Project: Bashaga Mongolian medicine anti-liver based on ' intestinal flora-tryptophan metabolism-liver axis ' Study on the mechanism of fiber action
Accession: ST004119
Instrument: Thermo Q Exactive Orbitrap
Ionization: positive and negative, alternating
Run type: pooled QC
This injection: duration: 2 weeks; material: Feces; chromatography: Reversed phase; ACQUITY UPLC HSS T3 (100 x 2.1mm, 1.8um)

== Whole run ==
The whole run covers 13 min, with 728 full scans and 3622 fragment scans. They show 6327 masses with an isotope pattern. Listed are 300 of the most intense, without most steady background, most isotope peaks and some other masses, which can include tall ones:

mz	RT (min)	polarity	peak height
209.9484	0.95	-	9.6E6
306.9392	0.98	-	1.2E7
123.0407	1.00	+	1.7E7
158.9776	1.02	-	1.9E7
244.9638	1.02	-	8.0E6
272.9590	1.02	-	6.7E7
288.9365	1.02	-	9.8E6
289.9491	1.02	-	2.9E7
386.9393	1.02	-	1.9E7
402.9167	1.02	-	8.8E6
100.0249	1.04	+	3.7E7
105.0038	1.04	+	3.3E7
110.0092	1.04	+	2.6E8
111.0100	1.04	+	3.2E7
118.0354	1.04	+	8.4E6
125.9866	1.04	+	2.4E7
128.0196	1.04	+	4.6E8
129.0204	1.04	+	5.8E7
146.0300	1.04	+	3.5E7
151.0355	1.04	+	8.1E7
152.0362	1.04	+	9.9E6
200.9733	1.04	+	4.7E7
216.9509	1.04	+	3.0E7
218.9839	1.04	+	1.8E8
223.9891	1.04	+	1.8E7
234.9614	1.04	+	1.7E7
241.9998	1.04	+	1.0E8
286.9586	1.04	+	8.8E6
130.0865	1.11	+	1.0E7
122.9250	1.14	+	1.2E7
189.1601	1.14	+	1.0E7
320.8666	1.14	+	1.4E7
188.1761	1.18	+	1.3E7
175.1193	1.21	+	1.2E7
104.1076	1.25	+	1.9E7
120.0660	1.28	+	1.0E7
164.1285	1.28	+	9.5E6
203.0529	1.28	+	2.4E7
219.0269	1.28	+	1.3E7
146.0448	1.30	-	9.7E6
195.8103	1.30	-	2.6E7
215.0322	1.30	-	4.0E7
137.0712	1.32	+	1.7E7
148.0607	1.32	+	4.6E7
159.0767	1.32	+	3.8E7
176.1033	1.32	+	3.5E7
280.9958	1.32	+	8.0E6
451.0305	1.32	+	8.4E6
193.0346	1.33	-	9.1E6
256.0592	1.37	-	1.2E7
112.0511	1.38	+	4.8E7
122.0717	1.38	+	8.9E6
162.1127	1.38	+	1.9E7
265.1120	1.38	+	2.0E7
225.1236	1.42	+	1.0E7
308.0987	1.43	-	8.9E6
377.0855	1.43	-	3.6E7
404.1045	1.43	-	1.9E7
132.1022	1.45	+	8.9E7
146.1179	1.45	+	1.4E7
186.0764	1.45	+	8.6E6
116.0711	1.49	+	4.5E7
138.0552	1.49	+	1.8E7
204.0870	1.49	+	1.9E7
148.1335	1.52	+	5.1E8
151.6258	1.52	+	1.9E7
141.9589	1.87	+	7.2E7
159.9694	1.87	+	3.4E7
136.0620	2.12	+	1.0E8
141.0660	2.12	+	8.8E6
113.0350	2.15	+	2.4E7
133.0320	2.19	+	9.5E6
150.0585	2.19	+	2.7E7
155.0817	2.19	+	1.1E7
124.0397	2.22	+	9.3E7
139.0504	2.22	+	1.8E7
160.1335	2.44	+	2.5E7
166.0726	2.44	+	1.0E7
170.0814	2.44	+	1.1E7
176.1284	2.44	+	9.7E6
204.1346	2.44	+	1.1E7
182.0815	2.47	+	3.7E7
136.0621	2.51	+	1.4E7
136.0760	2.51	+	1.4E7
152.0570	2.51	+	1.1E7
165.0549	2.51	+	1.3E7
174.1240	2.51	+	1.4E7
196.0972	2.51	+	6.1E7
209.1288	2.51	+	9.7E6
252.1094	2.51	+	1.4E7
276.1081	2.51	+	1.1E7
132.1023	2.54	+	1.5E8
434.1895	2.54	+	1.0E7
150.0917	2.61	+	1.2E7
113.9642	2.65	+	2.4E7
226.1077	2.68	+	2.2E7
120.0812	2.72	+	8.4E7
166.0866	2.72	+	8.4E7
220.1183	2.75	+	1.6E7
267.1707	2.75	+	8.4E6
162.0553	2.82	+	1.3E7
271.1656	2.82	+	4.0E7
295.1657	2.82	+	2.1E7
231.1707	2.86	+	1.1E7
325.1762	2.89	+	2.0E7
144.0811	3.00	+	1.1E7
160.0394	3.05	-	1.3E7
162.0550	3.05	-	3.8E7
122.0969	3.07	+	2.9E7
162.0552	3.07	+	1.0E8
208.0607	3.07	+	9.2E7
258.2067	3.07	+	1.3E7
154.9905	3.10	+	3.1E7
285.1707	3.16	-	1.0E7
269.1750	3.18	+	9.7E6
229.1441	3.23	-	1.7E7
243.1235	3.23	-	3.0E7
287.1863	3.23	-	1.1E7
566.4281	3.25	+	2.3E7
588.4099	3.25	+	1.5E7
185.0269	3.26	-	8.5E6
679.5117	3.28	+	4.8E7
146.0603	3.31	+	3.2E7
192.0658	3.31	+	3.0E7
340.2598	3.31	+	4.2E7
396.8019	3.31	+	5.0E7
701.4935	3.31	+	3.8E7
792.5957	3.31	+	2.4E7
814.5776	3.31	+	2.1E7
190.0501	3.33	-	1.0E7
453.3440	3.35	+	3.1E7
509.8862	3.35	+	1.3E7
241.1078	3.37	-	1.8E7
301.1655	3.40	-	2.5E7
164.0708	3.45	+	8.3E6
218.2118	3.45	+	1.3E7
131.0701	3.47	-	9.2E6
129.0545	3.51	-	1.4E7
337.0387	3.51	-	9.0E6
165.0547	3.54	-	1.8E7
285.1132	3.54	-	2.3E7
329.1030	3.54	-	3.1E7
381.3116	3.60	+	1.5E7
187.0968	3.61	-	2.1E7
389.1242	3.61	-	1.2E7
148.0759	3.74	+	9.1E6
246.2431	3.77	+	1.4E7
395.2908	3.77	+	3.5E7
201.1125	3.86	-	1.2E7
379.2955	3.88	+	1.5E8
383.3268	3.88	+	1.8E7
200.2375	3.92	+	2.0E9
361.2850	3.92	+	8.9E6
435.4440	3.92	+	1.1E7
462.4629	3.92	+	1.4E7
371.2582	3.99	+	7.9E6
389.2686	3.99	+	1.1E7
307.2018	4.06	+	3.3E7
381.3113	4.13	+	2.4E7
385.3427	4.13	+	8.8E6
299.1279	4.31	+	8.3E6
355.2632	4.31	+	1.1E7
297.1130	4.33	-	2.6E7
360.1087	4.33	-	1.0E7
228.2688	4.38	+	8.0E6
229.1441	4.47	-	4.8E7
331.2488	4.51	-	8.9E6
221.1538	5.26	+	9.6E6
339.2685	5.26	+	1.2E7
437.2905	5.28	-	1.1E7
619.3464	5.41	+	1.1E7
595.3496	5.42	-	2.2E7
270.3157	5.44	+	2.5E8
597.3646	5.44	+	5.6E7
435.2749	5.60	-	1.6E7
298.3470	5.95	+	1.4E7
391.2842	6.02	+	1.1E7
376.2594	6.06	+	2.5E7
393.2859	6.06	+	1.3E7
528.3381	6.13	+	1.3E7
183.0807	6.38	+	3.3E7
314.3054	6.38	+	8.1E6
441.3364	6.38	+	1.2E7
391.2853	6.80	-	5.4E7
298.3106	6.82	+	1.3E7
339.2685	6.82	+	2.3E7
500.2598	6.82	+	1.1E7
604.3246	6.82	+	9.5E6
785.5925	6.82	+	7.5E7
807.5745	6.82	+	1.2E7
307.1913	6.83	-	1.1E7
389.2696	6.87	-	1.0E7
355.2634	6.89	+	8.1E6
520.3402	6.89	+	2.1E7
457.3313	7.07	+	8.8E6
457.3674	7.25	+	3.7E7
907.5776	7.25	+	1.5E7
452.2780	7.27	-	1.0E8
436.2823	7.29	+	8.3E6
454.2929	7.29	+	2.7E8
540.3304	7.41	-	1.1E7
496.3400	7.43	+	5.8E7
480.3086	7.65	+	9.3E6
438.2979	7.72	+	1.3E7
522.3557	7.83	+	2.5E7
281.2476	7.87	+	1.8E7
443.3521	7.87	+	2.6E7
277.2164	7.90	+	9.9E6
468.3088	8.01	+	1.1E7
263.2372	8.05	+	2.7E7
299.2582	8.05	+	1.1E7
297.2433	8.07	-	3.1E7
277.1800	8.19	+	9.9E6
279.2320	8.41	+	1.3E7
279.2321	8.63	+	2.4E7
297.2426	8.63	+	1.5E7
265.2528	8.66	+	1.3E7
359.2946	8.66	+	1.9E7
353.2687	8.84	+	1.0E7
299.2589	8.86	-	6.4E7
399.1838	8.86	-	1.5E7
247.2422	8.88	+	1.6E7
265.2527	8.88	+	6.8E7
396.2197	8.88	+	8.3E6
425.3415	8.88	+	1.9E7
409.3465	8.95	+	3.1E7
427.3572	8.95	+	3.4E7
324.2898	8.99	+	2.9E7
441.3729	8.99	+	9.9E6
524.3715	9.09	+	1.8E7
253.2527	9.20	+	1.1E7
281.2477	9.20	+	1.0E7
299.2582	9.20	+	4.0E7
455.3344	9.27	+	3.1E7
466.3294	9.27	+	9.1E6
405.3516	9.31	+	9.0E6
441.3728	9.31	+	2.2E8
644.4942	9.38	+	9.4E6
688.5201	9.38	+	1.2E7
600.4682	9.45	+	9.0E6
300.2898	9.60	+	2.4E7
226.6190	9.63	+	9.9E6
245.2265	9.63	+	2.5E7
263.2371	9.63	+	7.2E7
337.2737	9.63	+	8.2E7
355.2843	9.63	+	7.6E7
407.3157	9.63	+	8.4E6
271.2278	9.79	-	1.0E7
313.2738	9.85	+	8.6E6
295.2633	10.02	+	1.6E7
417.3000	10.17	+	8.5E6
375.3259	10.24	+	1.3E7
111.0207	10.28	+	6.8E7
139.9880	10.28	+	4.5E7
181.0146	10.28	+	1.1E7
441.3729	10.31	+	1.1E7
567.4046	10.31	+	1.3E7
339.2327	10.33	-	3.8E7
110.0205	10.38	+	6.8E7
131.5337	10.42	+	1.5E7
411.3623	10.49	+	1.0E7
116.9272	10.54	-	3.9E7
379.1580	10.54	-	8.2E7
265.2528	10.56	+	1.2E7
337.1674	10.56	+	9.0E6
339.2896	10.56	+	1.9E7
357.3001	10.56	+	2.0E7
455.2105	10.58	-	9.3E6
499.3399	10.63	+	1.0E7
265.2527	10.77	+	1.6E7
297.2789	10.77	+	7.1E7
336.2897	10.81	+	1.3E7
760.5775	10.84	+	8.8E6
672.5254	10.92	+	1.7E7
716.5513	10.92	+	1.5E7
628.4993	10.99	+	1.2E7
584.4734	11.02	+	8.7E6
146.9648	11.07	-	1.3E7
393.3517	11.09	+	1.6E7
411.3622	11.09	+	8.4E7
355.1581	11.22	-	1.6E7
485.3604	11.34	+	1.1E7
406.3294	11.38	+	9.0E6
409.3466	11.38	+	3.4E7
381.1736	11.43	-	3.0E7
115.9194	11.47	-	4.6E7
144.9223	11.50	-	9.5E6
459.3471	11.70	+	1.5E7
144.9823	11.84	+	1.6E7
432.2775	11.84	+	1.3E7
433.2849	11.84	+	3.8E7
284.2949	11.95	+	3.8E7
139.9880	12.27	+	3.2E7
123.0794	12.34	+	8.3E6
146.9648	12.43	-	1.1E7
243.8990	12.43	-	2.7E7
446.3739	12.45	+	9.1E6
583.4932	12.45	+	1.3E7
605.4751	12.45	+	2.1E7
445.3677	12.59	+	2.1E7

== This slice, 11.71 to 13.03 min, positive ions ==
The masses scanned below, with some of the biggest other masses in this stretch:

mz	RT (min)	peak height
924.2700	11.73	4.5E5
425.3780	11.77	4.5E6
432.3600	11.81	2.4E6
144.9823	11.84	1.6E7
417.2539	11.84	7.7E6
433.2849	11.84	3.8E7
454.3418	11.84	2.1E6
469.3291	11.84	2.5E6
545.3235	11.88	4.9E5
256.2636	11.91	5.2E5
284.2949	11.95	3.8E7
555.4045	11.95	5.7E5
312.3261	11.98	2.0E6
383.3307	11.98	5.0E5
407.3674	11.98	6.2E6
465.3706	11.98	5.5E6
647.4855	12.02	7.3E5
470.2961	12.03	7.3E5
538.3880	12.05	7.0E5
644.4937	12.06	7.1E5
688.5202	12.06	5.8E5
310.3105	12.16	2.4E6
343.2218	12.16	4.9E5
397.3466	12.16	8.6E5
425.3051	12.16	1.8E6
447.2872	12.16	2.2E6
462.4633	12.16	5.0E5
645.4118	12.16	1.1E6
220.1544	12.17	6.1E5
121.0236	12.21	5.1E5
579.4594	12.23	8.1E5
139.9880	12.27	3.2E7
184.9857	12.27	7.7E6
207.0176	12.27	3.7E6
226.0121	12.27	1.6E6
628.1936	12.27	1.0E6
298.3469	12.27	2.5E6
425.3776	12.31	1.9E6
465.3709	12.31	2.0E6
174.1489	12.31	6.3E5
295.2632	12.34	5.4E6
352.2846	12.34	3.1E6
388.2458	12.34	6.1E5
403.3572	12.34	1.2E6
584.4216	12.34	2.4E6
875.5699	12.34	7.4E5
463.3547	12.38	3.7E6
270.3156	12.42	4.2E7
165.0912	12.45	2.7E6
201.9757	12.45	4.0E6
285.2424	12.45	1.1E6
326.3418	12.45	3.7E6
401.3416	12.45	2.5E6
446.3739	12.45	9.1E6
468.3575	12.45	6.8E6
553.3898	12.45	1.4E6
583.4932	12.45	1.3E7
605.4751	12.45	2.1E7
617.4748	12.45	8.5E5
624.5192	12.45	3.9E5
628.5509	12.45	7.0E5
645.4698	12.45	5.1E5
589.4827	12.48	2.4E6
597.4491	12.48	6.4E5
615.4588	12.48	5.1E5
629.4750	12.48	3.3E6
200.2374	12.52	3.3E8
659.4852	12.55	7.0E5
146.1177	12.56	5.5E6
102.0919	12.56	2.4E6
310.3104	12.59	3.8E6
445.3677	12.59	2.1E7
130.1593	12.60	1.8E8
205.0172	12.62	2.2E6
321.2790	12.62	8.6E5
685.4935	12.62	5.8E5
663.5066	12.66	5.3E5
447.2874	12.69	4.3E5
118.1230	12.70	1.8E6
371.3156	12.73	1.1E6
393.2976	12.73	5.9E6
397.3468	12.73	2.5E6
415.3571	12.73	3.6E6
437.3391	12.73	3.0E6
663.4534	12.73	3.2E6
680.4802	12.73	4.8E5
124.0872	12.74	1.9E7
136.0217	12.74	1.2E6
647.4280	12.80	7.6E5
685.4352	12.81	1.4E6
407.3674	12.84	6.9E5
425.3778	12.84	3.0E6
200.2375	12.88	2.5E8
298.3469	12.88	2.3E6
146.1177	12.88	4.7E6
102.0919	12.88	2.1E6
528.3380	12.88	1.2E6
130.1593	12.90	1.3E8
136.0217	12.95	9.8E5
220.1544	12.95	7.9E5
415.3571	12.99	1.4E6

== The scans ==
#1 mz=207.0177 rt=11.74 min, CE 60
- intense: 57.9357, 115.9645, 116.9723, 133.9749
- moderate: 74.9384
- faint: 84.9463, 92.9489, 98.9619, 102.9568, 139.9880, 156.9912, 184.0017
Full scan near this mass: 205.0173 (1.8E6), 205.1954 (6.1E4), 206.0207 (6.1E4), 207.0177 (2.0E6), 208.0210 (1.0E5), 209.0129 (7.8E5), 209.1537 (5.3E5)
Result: Reads as inorganic or metal-containing ion.

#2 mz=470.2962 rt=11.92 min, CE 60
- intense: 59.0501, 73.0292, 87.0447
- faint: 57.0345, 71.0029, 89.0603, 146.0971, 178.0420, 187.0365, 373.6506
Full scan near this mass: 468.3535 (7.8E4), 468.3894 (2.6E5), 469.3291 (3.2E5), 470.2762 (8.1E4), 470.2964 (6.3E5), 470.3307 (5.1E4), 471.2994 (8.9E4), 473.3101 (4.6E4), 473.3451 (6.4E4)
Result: Tentative composition C21H44NO10+.
Peaks: m/z 89.0603 C4H9O2+ | m/z 87.0447 C4H7O2+ | m/z 73.0292 C3H5O2+ | m/z 59.0501 C3H7O+ | m/z 57.0345 C3H5O+

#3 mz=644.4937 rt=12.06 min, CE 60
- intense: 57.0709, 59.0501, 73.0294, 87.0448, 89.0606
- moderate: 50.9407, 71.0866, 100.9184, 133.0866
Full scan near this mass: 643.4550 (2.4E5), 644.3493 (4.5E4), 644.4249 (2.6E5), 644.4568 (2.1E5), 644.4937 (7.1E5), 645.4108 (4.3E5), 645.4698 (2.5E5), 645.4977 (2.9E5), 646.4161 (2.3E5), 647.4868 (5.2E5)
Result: Ion C32H70NO11+, likely [M+NH4]+ of C32H66O11; structure open.
Chance of each structure for C32H66O11 [M+NH4]+: CCCCCCCCCCCCOCCOCCOCCOCCOCCOCCOCCOCCOCCOCCO (0.62) | none of these (0.38)
Peaks: m/z 133.0866 C6H13O3+ | m/z 89.0606 C4H9O2+ | m/z 87.0448 C4H7O2+ | m/z 73.0294 C3H5O2+ | m/z 71.0866 C5H11+ | m/z 59.0501 C3H7O+ | m/z 57.0709 C4H9+

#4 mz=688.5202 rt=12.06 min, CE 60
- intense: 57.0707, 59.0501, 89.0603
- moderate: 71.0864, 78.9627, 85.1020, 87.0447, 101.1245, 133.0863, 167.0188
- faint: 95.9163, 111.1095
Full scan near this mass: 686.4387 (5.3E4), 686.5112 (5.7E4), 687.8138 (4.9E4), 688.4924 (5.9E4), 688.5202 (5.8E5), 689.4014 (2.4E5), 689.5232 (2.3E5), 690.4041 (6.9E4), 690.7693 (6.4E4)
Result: Ion C34H74NO12+, likely [M+NH4]+ of C34H70O12; structure open.
Chance of each structure for C34H70O12 [M+NH4]+: CCCCCCCCCCCCOCCOCCOCCOCCOCCOCCOCCOCCOCCOCCOCCO (0.44) | none of these (0.56)
Peaks: m/z 167.0188 C4H7O7+ | m/z 133.0863 C6H13O3+ | m/z 89.0603 C4H9O2+ | m/z 87.0447 C4H7O2+ | m/z 85.1020 C6H13+ | m/z 71.0864 C5H11+ | m/z 59.0501 C3H7O+ | m/z 57.0707 C4H9+

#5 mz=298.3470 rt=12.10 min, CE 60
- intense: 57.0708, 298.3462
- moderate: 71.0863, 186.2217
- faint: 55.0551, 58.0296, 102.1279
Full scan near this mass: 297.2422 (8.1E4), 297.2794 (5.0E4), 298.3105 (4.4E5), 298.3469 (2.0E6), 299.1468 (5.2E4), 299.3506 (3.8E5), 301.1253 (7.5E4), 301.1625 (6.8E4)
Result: Small ions: 102.1279 C6H16N+, 71.0863 C5H11+, 58.0296 C2H4NO+.

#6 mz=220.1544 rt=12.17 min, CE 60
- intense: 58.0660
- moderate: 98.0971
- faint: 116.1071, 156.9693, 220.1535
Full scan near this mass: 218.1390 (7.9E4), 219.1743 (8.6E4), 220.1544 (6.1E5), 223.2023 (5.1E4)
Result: The ion is C10H22NO4+.
Peaks: m/z 220.1535 C10H22NO4+ (precursor) | m/z 116.1071 C6H14NO+ | m/z 98.0971 C6H12N+ | m/z 58.0660 C3H8N+

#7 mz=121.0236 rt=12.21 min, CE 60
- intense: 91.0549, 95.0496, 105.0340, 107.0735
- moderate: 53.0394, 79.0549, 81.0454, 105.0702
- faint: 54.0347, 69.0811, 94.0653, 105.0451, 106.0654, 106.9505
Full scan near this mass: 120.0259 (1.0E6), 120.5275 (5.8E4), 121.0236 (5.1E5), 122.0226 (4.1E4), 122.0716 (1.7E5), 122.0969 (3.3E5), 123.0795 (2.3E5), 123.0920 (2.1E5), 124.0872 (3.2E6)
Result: Unassigned.

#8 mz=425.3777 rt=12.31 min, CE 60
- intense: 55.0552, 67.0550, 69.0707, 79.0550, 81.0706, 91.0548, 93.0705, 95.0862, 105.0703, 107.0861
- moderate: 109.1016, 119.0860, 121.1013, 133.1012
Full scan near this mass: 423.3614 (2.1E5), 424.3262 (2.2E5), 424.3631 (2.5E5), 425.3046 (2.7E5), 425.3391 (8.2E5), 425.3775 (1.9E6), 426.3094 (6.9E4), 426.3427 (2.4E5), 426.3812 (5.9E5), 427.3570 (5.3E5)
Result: The ion is C30H49O+.
Peaks: m/z 133.1012 C10H13+ | m/z 121.1013 C9H13+ | m/z 119.0860 C9H11+ | m/z 109.1016 C8H13+ | m/z 107.0861 C8H11+ | m/z 105.0703 C8H9+ | m/z 95.0862 C7H11+ | m/z 93.0705 C7H9+ | m/z 91.0548 C7H7+ | m/z 81.0706 C6H9+ | m/z 79.0550 C6H7+ | m/z 69.0707 C5H9+ | m/z 67.0550 C5H7+ | m/z 55.0552 C4H7+

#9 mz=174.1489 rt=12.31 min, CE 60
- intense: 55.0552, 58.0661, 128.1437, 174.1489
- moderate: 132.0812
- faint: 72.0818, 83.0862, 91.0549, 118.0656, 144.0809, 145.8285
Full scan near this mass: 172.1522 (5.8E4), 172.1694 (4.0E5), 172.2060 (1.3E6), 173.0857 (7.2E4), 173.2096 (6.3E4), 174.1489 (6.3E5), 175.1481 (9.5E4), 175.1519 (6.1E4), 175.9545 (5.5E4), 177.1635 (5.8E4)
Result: Ion C9H20NO2+, likely [M+H]+ of C9H19NO2; structure open. Likely class: Carboxylic acids and derivatives.
Peaks: m/z 174.1489 C9H20NO2+ (precursor) | m/z 128.1437 C8H18N+ loss of CH2O2 | m/z 91.0549 C7H7+ | m/z 83.0862 C6H11+ loss of C3H9NO2 | m/z 72.0818 C4H10N+ | m/z 58.0661 C3H8N+ | m/z 55.0552 C4H7+

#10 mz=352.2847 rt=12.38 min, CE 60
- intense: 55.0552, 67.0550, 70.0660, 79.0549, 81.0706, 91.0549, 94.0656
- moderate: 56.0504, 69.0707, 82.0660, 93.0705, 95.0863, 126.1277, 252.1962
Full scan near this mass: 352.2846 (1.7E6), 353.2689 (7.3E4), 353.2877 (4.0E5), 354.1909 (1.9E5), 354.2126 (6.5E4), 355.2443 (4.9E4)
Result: The ion is C21H38NO3+.
Peaks: m/z 252.1962 C15H26NO2+ | m/z 126.1277 C8H16N+ | m/z 95.0863 C7H11+ | m/z 94.0656 C6H8N+ | m/z 93.0705 C7H9+ | m/z 91.0549 C7H7+ | m/z 82.0660 C5H8N+ | m/z 81.0706 C6H9+ | m/z 79.0549 C6H7+ | m/z 70.0660 C4H8N+ | m/z 69.0707 C5H9+ | m/z 67.0550 C5H7+ | m/z 56.0504 C3H6N+ | m/z 55.0552 C4H7+

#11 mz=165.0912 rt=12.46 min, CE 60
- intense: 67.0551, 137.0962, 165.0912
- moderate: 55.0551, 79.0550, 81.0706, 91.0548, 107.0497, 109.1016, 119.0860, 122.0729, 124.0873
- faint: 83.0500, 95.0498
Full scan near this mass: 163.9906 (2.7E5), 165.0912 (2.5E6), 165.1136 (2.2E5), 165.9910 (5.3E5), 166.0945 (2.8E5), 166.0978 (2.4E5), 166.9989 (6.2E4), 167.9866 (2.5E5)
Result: The ion is C10H13O2+.
Chance of each structure for C10H12O2 [M+H]+: Duroquinone, CC1=C(C)C(=O)C(C)=C(C)C1=O (0.30) | none of these (0.70)
Peaks: m/z 165.0912 C10H13O2+ (precursor) | m/z 137.0962 C9H13O+ loss of CO | m/z 122.0729 C8H10O+• | m/z 119.0860 C9H11+ loss of CH2O2 | m/z 109.1016 C8H13+ loss of C2O2 | m/z 107.0497 C7H7O+ loss of C3H6O | m/z 95.0498 C6H7O+ loss of C4H6O | m/z 91.0548 C7H7+ loss of C3H6O2 | m/z 83.0500 C5H7O+ loss of C5H6O | m/z 81.0706 C6H9+ loss of C4H4O2 | m/z 79.0550 C6H7+ loss of C4H6O2 | m/z 67.0551 C5H7+ loss of C5H6O2 | m/z 55.0551 C4H7+

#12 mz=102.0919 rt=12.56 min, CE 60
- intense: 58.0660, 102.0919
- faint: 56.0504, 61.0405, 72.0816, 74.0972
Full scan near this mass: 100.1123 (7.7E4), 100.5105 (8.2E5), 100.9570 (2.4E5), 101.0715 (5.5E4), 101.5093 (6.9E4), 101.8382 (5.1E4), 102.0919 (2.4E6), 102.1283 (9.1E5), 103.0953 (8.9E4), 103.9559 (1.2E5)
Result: The ion is C5H12NO+.
Peaks: m/z 102.0919 C5H12NO+ (precursor) | m/z 74.0972 C4H12N+ loss of CO | m/z 72.0816 C4H10N+ loss of CH2O | m/z 58.0660 C3H8N+ loss of C2H4O | m/z 56.0504 C3H6N+ loss of C2H6O

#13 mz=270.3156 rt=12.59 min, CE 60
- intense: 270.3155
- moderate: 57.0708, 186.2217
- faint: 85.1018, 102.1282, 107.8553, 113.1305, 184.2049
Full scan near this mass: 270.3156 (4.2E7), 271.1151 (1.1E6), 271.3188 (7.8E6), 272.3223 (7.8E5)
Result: The ion is C18H40N+.
Peaks: m/z 270.3155 C18H40N+ (precursor) | m/z 186.2217 C12H28N+ loss of C6H12 | m/z 102.1282 C6H16N+ | m/z 85.1018 C6H13+ | m/z 57.0708 C4H9+

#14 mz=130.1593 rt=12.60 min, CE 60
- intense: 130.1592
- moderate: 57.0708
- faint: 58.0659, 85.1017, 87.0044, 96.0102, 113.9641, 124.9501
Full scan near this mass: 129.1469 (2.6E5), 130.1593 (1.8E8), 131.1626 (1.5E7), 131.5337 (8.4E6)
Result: The ion is C8H20N+.
Peaks: m/z 130.1592 C8H20N+ (precursor) | m/z 85.1017 C6H13+ loss of C2H7N | m/z 58.0659 C3H8N+ loss of C5H12 | m/z 57.0708 C4H9+ loss of C4H11N

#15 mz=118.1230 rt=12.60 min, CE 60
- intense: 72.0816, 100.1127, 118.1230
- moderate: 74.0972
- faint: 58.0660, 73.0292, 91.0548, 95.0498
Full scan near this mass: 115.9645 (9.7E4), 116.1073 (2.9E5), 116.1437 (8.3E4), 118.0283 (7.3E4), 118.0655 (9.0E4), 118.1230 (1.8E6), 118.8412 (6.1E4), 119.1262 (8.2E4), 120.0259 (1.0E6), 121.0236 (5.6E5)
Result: Best structure, with high confidence: N,N-Diethylethanolamine, CCN(CC)CCO (C6H15NO, [M+H]+).
Chance of each structure for C6H15NO [M+H]+: N,N-Diethylethanolamine, CCN(CC)CCO (0.96) | none of these (0.04)
Peaks: m/z 118.1230 C6H16NO+ (precursor) | m/z 100.1127 C6H14N+ loss of H2O | m/z 74.0972 C4H12N+ loss of C2H4O | m/z 72.0816 C4H10N+ loss of C2H6O | m/z 58.0660 C3H8N+ loss of C3H8O

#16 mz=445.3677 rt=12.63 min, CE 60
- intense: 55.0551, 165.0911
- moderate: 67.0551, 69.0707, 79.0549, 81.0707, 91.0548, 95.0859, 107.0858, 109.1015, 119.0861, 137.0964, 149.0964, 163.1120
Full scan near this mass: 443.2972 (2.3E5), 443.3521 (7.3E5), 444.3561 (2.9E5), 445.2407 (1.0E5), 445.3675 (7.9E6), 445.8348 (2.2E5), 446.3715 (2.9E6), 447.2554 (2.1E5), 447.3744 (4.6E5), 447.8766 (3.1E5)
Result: The ion is C29H49O3+.
Peaks: m/z 165.0911 C10H13O2+ | m/z 163.1120 C11H15O+ | m/z 149.0964 C10H13O+ | m/z 137.0964 C9H13O+ | m/z 119.0861 C9H11+ | m/z 109.1015 C8H13+ | m/z 107.0858 C8H11+ | m/z 95.0859 C7H11+ | m/z 91.0548 C7H7+ | m/z 81.0707 C6H9+ | m/z 79.0549 C6H7+ | m/z 69.0707 C5H9+ | m/z 67.0551 C5H7+ | m/z 55.0551 C4H7+

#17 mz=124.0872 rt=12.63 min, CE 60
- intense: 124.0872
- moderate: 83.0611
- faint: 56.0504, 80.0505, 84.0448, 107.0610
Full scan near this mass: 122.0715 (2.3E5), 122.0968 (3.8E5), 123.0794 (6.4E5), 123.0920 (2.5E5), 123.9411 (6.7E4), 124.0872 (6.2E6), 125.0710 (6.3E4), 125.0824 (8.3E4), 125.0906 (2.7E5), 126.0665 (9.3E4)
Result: The ion is C6H10N3+.
Peaks: m/z 124.0872 C6H10N3+ (precursor) | m/z 107.0610 C6H7N2+ loss of NH3 | m/z 83.0611 C4H7N2+ loss of C2H3N | m/z 80.0505 C5H6N+ loss of CH4N2 | m/z 56.0504 C3H6N+ loss of C3H4N2

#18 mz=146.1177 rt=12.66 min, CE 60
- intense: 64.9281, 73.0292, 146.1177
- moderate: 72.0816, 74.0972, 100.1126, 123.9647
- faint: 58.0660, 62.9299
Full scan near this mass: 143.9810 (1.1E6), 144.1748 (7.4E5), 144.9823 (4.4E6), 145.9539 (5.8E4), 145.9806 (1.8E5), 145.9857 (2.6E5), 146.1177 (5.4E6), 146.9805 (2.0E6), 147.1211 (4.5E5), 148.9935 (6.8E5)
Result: The ion is C7H16NO2+.
Peaks: m/z 146.1177 C7H16NO2+ (precursor) | m/z 100.1126 C6H14N+ loss of CH2O2 | m/z 74.0972 C4H12N+ loss of C3H4O2 | m/z 73.0292 C3H5O2+ loss of C4H11N | m/z 72.0816 C4H10N+ loss of C3H6O2 | m/z 58.0660 C3H8N+ loss of C4H8O2

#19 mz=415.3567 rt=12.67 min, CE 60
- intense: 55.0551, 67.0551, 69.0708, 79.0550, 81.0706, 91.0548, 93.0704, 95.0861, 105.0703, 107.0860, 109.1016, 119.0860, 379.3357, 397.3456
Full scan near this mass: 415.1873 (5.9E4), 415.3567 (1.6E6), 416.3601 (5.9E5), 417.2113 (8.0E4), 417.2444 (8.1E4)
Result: The ion is C28H47O2+.
Peaks: m/z 119.0860 C9H11+ | m/z 109.1016 C8H13+ | m/z 107.0860 C8H11+ | m/z 105.0703 C8H9+ | m/z 95.0861 C7H11+ | m/z 93.0704 C7H9+ | m/z 91.0548 C7H7+ | m/z 81.0706 C6H9+ | m/z 79.0550 C6H7+ | m/z 69.0708 C5H9+ | m/z 67.0551 C5H7+ | m/z 55.0551 C4H7+

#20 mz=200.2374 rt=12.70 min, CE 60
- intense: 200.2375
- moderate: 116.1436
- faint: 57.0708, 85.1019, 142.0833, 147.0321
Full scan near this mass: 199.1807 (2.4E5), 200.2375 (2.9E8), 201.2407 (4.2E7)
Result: The ion is C13H30N+.
Peaks: m/z 200.2375 C13H30N+ (precursor) | m/z 116.1436 C7H18N+ loss of C6H12 | m/z 85.1019 C6H13+ | m/z 57.0708 C4H9+

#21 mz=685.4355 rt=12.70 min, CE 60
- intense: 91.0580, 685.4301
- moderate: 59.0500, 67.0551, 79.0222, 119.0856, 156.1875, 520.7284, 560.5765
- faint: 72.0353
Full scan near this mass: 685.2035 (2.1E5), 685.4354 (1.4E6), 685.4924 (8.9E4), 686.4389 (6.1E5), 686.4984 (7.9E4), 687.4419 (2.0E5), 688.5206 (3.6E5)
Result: Small ions: 119.0856 C9H11+, 67.0551 C5H7+.

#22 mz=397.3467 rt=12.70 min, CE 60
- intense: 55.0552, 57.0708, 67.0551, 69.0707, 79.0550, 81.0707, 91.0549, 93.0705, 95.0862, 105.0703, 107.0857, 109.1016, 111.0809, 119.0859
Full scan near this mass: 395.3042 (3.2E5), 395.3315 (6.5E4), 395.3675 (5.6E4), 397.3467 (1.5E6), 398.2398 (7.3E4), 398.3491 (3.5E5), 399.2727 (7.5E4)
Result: Comes out with scan 19, and together they fit one molecule, C28H46O2, as [M+H]+ there and [M+H-H2O]+ here. So this ion is probably C28H45O+.
Chance of each structure for C28H44O [M+H]+: Vitamin D2, C=C1CCC(O)CC1=CC=C1CCCC2(C)C1CCC2C(C)C=CC(C)C(C)C (0.19) | C=C1C(=O)CCCCC1=CC=C1CCCC2(C)C1CCC2C(C)CCCC(C)C (0.04) | none of these (0.77)
Peaks: m/z 119.0859 C9H11+ | m/z 111.0809 C7H11O+ | m/z 109.1016 C8H13+ | m/z 107.0857 C8H11+ | m/z 105.0703 C8H9+ | m/z 95.0862 C7H11+ | m/z 93.0705 C7H9+ | m/z 91.0549 C7H7+ | m/z 81.0707 C6H9+ | m/z 79.0550 C6H7+ | m/z 69.0707 C5H9+ | m/z 67.0551 C5H7+ | m/z 57.0708 C4H9+ | m/z 55.0552 C4H7+

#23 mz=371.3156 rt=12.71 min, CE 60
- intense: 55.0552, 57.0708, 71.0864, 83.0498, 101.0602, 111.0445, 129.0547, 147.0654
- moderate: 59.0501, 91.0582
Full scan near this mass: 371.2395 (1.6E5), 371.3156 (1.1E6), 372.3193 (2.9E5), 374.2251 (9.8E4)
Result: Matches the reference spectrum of Di(2-ethylhexyl) adipate. Formula C22H42O4, ion [M+H]+, structure C(CCC)C(CC)COC(=O)CCCCC(=O)OCC(CC)CCCC.
Peaks: m/z 129.0547 C6H9O3+ | m/z 111.0445 C6H7O2+ | m/z 101.0602 C5H9O2+ | m/z 83.0498 C5H7O+ | m/z 71.0864 C5H11+ | m/z 59.0501 C3H7O+ | m/z 57.0708 C4H9+ (*CCCC) | m/z 55.0552 C4H7+

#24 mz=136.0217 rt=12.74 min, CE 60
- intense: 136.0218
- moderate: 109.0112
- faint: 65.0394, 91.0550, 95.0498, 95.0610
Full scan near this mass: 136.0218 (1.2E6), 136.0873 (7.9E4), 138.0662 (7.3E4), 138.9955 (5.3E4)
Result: The ion is C7H6NS+. Likely class: Benzothiazoles.
Peaks: m/z 136.0218 C7H6NS+ (precursor) | m/z 109.0112 C6H5S+ loss of HCN | m/z 65.0394 C5H5+ loss of C2HNS

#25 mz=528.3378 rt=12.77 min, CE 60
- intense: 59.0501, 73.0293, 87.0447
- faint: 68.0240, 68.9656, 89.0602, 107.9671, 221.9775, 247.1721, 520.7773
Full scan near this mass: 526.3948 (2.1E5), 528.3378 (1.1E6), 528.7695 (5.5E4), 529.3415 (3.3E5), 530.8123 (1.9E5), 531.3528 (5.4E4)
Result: Ion C24H50NO11+, likely [M+NH4]+ of C24H46O11; structure open.
Peaks: m/z 89.0602 C4H9O2+ | m/z 87.0447 C4H7O2+ | m/z 73.0293 C3H5O2+ | m/z 59.0501 C3H7O+

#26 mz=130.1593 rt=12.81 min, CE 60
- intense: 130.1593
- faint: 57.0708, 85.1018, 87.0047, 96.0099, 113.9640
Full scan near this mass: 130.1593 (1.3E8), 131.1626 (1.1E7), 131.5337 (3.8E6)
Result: The ion is C8H20N+. Likely class: Organonitrogen compounds.
Peaks: m/z 130.1593 C8H20N+ (precursor) | m/z 85.1018 C6H13+ loss of C2H7N | m/z 57.0708 C4H9+ loss of C4H11N

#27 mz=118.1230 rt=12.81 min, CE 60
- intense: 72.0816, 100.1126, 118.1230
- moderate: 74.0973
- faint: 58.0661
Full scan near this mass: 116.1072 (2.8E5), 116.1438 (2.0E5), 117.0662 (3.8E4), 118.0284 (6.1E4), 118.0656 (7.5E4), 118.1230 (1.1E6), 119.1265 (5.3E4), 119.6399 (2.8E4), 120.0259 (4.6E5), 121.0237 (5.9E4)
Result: Best structure, with high confidence: N,N-Diethylethanolamine, CCN(CC)CCO (C6H15NO, [M+H]+). Likely class: Organonitrogen compounds.
Chance of each structure for C6H15NO [M+H]+: N,N-Diethylethanolamine, CCN(CC)CCO (0.96) | none of these (0.04)
Peaks: m/z 118.1230 C6H16NO+ (precursor) | m/z 100.1126 C6H14N+ loss of H2O | m/z 74.0973 C4H12N+ loss of C2H4O | m/z 72.0816 C4H10N+ loss of C2H6O | m/z 58.0661 C3H8N+ loss of C3H8O

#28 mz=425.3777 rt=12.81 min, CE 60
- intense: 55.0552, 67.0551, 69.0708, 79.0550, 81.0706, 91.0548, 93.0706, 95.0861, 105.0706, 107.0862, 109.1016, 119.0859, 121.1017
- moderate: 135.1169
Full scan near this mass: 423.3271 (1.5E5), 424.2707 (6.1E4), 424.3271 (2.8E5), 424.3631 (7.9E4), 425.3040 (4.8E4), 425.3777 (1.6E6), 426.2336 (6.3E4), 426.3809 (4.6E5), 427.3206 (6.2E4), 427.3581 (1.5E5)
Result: The ion is C30H49O+.
Peaks: m/z 135.1169 C10H15+ | m/z 121.1017 C9H13+ | m/z 119.0859 C9H11+ | m/z 109.1016 C8H13+ | m/z 107.0862 C8H11+ | m/z 105.0706 C8H9+ | m/z 95.0861 C7H11+ | m/z 93.0706 C7H9+ | m/z 91.0548 C7H7+ | m/z 81.0706 C6H9+ | m/z 79.0550 C6H7+ | m/z 69.0708 C5H9+ | m/z 67.0551 C5H7+ | m/z 55.0552 C4H7+

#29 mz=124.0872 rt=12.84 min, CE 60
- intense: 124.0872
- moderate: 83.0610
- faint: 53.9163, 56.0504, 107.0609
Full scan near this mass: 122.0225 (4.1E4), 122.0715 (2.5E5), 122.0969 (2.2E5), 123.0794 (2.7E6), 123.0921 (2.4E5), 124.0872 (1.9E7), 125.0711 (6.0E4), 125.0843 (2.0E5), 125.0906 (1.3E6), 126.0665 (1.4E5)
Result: The ion is C6H10N3+.
Peaks: m/z 124.0872 C6H10N3+ (precursor) | m/z 107.0609 C6H7N2+ loss of NH3 | m/z 83.0610 C4H7N2+ loss of C2H3N | m/z 56.0504 C3H6N+ loss of C3H4N2

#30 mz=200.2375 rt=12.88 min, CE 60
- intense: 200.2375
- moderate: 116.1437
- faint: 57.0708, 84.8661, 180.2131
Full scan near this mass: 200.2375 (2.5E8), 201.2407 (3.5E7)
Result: The ion is C13H30N+.
Peaks: m/z 200.2375 C13H30N+ (precursor) | m/z 116.1437 C7H18N+ loss of C6H12 | m/z 57.0708 C4H9+

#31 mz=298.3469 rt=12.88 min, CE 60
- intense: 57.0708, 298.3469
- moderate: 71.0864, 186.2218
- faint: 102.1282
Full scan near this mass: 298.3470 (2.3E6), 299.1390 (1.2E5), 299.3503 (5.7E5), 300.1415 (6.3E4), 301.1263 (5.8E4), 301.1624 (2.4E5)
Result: The ion is C20H44N+.
Peaks: m/z 298.3469 C20H44N+ (precursor) | m/z 186.2218 C12H28N+ | m/z 102.1282 C6H16N+ | m/z 71.0864 C5H11+ | m/z 57.0708 C4H9+

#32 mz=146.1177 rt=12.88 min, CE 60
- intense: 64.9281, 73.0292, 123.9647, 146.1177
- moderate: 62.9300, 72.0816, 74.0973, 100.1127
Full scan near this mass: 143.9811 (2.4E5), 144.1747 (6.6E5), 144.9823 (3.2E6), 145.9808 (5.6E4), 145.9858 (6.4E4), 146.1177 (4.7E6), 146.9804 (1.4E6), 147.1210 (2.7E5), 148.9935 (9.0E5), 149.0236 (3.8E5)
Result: The ion is C7H16NO2+.
Peaks: m/z 146.1177 C7H16NO2+ (precursor) | m/z 100.1127 C6H14N+ loss of CH2O2 | m/z 74.0973 C4H12N+ loss of C3H4O2 | m/z 73.0292 C3H5O2+ loss of C4H11N | m/z 72.0816 C4H10N+ loss of C3H6O2

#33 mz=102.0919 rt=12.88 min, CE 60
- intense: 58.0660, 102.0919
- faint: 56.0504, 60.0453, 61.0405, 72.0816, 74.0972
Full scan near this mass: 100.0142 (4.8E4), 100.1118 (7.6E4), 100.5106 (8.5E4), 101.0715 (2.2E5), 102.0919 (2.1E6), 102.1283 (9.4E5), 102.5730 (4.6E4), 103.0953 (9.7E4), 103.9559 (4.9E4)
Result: The ion is C5H12NO+.
Peaks: m/z 102.0919 C5H12NO+ (precursor) | m/z 74.0972 C4H12N+ loss of CO | m/z 72.0816 C4H10N+ loss of CH2O | m/z 60.0453 C2H6NO+ loss of C3H6 | m/z 58.0660 C3H8N+ loss of C2H4O | m/z 56.0504 C3H6N+ loss of C2H6O

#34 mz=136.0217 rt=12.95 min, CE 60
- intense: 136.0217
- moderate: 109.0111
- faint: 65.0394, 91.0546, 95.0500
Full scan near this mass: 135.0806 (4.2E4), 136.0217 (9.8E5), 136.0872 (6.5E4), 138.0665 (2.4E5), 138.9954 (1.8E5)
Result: The ion is C7H6NS+. Likely class: Benzothiazoles.
Peaks: m/z 136.0217 C7H6NS+ (precursor) | m/z 109.0111 C6H5S+ loss of HCN | m/z 65.0394 C5H5+ loss of C2HNS

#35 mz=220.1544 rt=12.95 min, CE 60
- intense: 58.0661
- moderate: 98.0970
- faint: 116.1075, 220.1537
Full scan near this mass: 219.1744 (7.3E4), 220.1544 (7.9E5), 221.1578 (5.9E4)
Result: The ion is C10H22NO4+.
Peaks: m/z 220.1537 C10H22NO4+ (precursor) | m/z 116.1075 C6H14NO+ | m/z 98.0970 C6H12N+ | m/z 58.0661 C3H8N+

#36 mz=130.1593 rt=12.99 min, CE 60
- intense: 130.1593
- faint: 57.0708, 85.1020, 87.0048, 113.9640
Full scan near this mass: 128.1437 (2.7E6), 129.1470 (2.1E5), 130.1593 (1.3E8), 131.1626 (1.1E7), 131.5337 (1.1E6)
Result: The ion is C8H20N+.
Peaks: m/z 130.1593 C8H20N+ (precursor) | m/z 85.1020 C6H13+ loss of C2H7N | m/z 57.0708 C4H9+ loss of C4H11N

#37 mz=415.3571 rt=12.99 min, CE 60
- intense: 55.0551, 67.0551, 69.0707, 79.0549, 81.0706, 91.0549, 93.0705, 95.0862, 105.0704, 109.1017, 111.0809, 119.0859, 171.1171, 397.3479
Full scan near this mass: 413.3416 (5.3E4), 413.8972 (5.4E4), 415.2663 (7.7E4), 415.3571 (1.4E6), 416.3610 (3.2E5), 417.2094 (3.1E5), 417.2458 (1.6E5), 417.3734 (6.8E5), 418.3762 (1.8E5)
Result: The ion is C28H47O2+.
Peaks: m/z 397.3479 C28H45O+ loss of H2O | m/z 171.1171 C13H15+ | m/z 119.0859 C9H11+ | m/z 111.0809 C7H11O+ | m/z 109.1017 C8H13+ | m/z 105.0704 C8H9+ | m/z 95.0862 C7H11+ | m/z 93.0705 C7H9+ | m/z 91.0549 C7H7+ | m/z 81.0706 C6H9+ | m/z 79.0549 C6H7+ | m/z 69.0707 C5H9+ | m/z 67.0551 C5H7+ | m/z 55.0551 C4H7+

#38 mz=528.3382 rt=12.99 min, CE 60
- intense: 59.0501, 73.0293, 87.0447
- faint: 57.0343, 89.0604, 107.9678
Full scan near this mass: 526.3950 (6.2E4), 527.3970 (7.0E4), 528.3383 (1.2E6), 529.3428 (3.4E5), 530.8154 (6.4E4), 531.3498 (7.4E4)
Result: Ion C24H50NO11+, likely [M+NH4]+ of C24H46O11; structure open.
Peaks: m/z 89.0604 C4H9O2+ | m/z 87.0447 C4H7O2+ | m/z 73.0293 C3H5O2+ | m/z 59.0501 C3H7O+ | m/z 57.0343 C3H5O+

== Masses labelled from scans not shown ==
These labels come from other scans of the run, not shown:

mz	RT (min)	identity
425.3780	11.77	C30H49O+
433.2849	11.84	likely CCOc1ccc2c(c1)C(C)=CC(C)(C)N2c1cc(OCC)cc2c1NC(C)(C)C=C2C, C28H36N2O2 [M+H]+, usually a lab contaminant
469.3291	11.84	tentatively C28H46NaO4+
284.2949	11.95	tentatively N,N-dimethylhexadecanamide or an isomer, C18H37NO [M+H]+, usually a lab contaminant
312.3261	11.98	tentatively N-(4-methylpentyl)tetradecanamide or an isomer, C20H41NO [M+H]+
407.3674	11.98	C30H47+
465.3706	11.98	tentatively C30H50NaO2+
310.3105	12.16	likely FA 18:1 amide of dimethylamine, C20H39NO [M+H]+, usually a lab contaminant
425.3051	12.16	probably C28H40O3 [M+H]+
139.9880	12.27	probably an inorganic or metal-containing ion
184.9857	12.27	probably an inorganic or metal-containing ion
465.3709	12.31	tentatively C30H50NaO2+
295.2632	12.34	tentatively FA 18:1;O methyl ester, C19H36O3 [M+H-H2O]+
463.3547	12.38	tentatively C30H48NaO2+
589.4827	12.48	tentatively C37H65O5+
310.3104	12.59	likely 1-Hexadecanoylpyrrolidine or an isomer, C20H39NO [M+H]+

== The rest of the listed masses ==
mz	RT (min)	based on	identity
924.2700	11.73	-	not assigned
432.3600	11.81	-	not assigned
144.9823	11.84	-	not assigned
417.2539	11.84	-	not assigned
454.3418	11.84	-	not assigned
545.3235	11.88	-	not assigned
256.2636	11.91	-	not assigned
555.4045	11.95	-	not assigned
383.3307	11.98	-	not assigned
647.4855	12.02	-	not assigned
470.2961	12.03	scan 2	tentatively C21H44NO10+
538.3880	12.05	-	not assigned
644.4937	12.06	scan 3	probably C32H66O11 [M+NH4]+
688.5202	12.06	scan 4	probably C34H70O12 [M+NH4]+
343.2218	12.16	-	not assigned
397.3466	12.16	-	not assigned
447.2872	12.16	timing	probably [M+Na]+ of the molecule that gives 425.3051 (C28H40O3)
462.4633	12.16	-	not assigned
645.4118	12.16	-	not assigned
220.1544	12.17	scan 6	C10H22NO4+
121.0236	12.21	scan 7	not assigned
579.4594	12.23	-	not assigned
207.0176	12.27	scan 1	probably an inorganic or metal-containing ion
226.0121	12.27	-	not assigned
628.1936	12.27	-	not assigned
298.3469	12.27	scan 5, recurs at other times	not assigned (perhaps background, or a peak's tail)
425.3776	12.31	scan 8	C30H49O+
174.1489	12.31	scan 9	probably C9H19NO2 [M+H]+
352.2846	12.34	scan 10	C21H38NO3+
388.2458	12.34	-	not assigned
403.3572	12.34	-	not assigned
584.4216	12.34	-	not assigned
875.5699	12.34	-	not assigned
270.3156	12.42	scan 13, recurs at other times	C18H40N+ (perhaps background, or a peak's tail)
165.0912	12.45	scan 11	C10H13O2+
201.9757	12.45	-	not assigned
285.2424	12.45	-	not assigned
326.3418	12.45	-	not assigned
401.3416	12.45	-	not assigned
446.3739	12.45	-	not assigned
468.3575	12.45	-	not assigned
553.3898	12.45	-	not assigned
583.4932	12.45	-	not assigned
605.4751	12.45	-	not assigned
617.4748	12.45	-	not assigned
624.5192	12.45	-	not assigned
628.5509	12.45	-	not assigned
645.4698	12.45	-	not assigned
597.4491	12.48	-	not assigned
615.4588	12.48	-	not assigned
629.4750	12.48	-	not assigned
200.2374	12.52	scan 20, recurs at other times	C13H30N+ (perhaps background, or a peak's tail)
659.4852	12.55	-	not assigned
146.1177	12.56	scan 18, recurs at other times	C7H16NO2+ (perhaps background, or a peak's tail)
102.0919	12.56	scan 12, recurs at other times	C5H12NO+ (perhaps background, or a peak's tail)
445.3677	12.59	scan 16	C29H49O3+
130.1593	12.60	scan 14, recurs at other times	C8H20N+ (perhaps background, or a peak's tail)
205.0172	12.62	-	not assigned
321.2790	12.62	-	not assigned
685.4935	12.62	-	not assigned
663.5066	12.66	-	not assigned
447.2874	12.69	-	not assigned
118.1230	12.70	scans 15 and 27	N,N-Diethylethanolamine, C6H15NO [M+H]+, usually a lab contaminant
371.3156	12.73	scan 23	putatively Di(2-ethylhexyl) adipate, C22H42O4 [M+H]+, usually a lab contaminant
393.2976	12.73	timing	probably [M+Na]+ of the molecule that gives 371.3156 (putatively Di(2-ethylhexyl) adipate), usually a lab contaminant
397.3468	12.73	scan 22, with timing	probably [M+H-H2O]+ of the molecule that gives 415.3571 (C28H46O2)
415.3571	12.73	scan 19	C28H47O2+, which with 437.3391 and 397.3468 fits [M+H]+ of C28H46O2
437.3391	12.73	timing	probably [M+Na]+ of the molecule that gives 415.3571 (C28H46O2)
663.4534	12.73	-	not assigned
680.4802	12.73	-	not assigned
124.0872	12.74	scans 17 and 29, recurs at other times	C6H10N3+ (perhaps background, or a peak's tail)
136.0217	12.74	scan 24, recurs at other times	C7H6NS+ (perhaps background, or a peak's tail)
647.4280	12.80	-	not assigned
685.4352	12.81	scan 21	not assigned
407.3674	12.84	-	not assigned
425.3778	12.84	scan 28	C30H49O+
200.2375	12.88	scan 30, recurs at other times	C13H30N+ (perhaps background, or a peak's tail)
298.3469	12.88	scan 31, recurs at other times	C20H44N+ (perhaps background, or a peak's tail)
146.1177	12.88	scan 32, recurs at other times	C7H16NO2+ (perhaps background, or a peak's tail)
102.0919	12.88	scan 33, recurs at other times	C5H12NO+ (perhaps background, or a peak's tail)
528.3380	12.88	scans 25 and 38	probably C24H46O11 [M+NH4]+
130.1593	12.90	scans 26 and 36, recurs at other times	C8H20N+ (perhaps background, or a peak's tail)
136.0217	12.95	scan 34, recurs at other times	C7H6NS+ (perhaps background, or a peak's tail)
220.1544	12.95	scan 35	C10H22NO4+
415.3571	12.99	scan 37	C28H47O2+

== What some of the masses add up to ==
- At 12.16 min, 2 masses probably come from one molecule, C28H40O3: 425.3051 [M+H]+ and 447.2872 [M+Na]+.
- At 12.73 min, 2 masses probably come from one molecule, putatively Di(2-ethylhexyl) adipate (C22H42O4), usually a lab contaminant: 371.3156 [M+H]+ and 393.2976 [M+Na]+.
- At 12.73 min, 3 masses probably come from one molecule, C28H46O2: 415.3571 [M+H]+, 437.3391 [M+Na]+ and 397.3468 [M+H-H2O]+.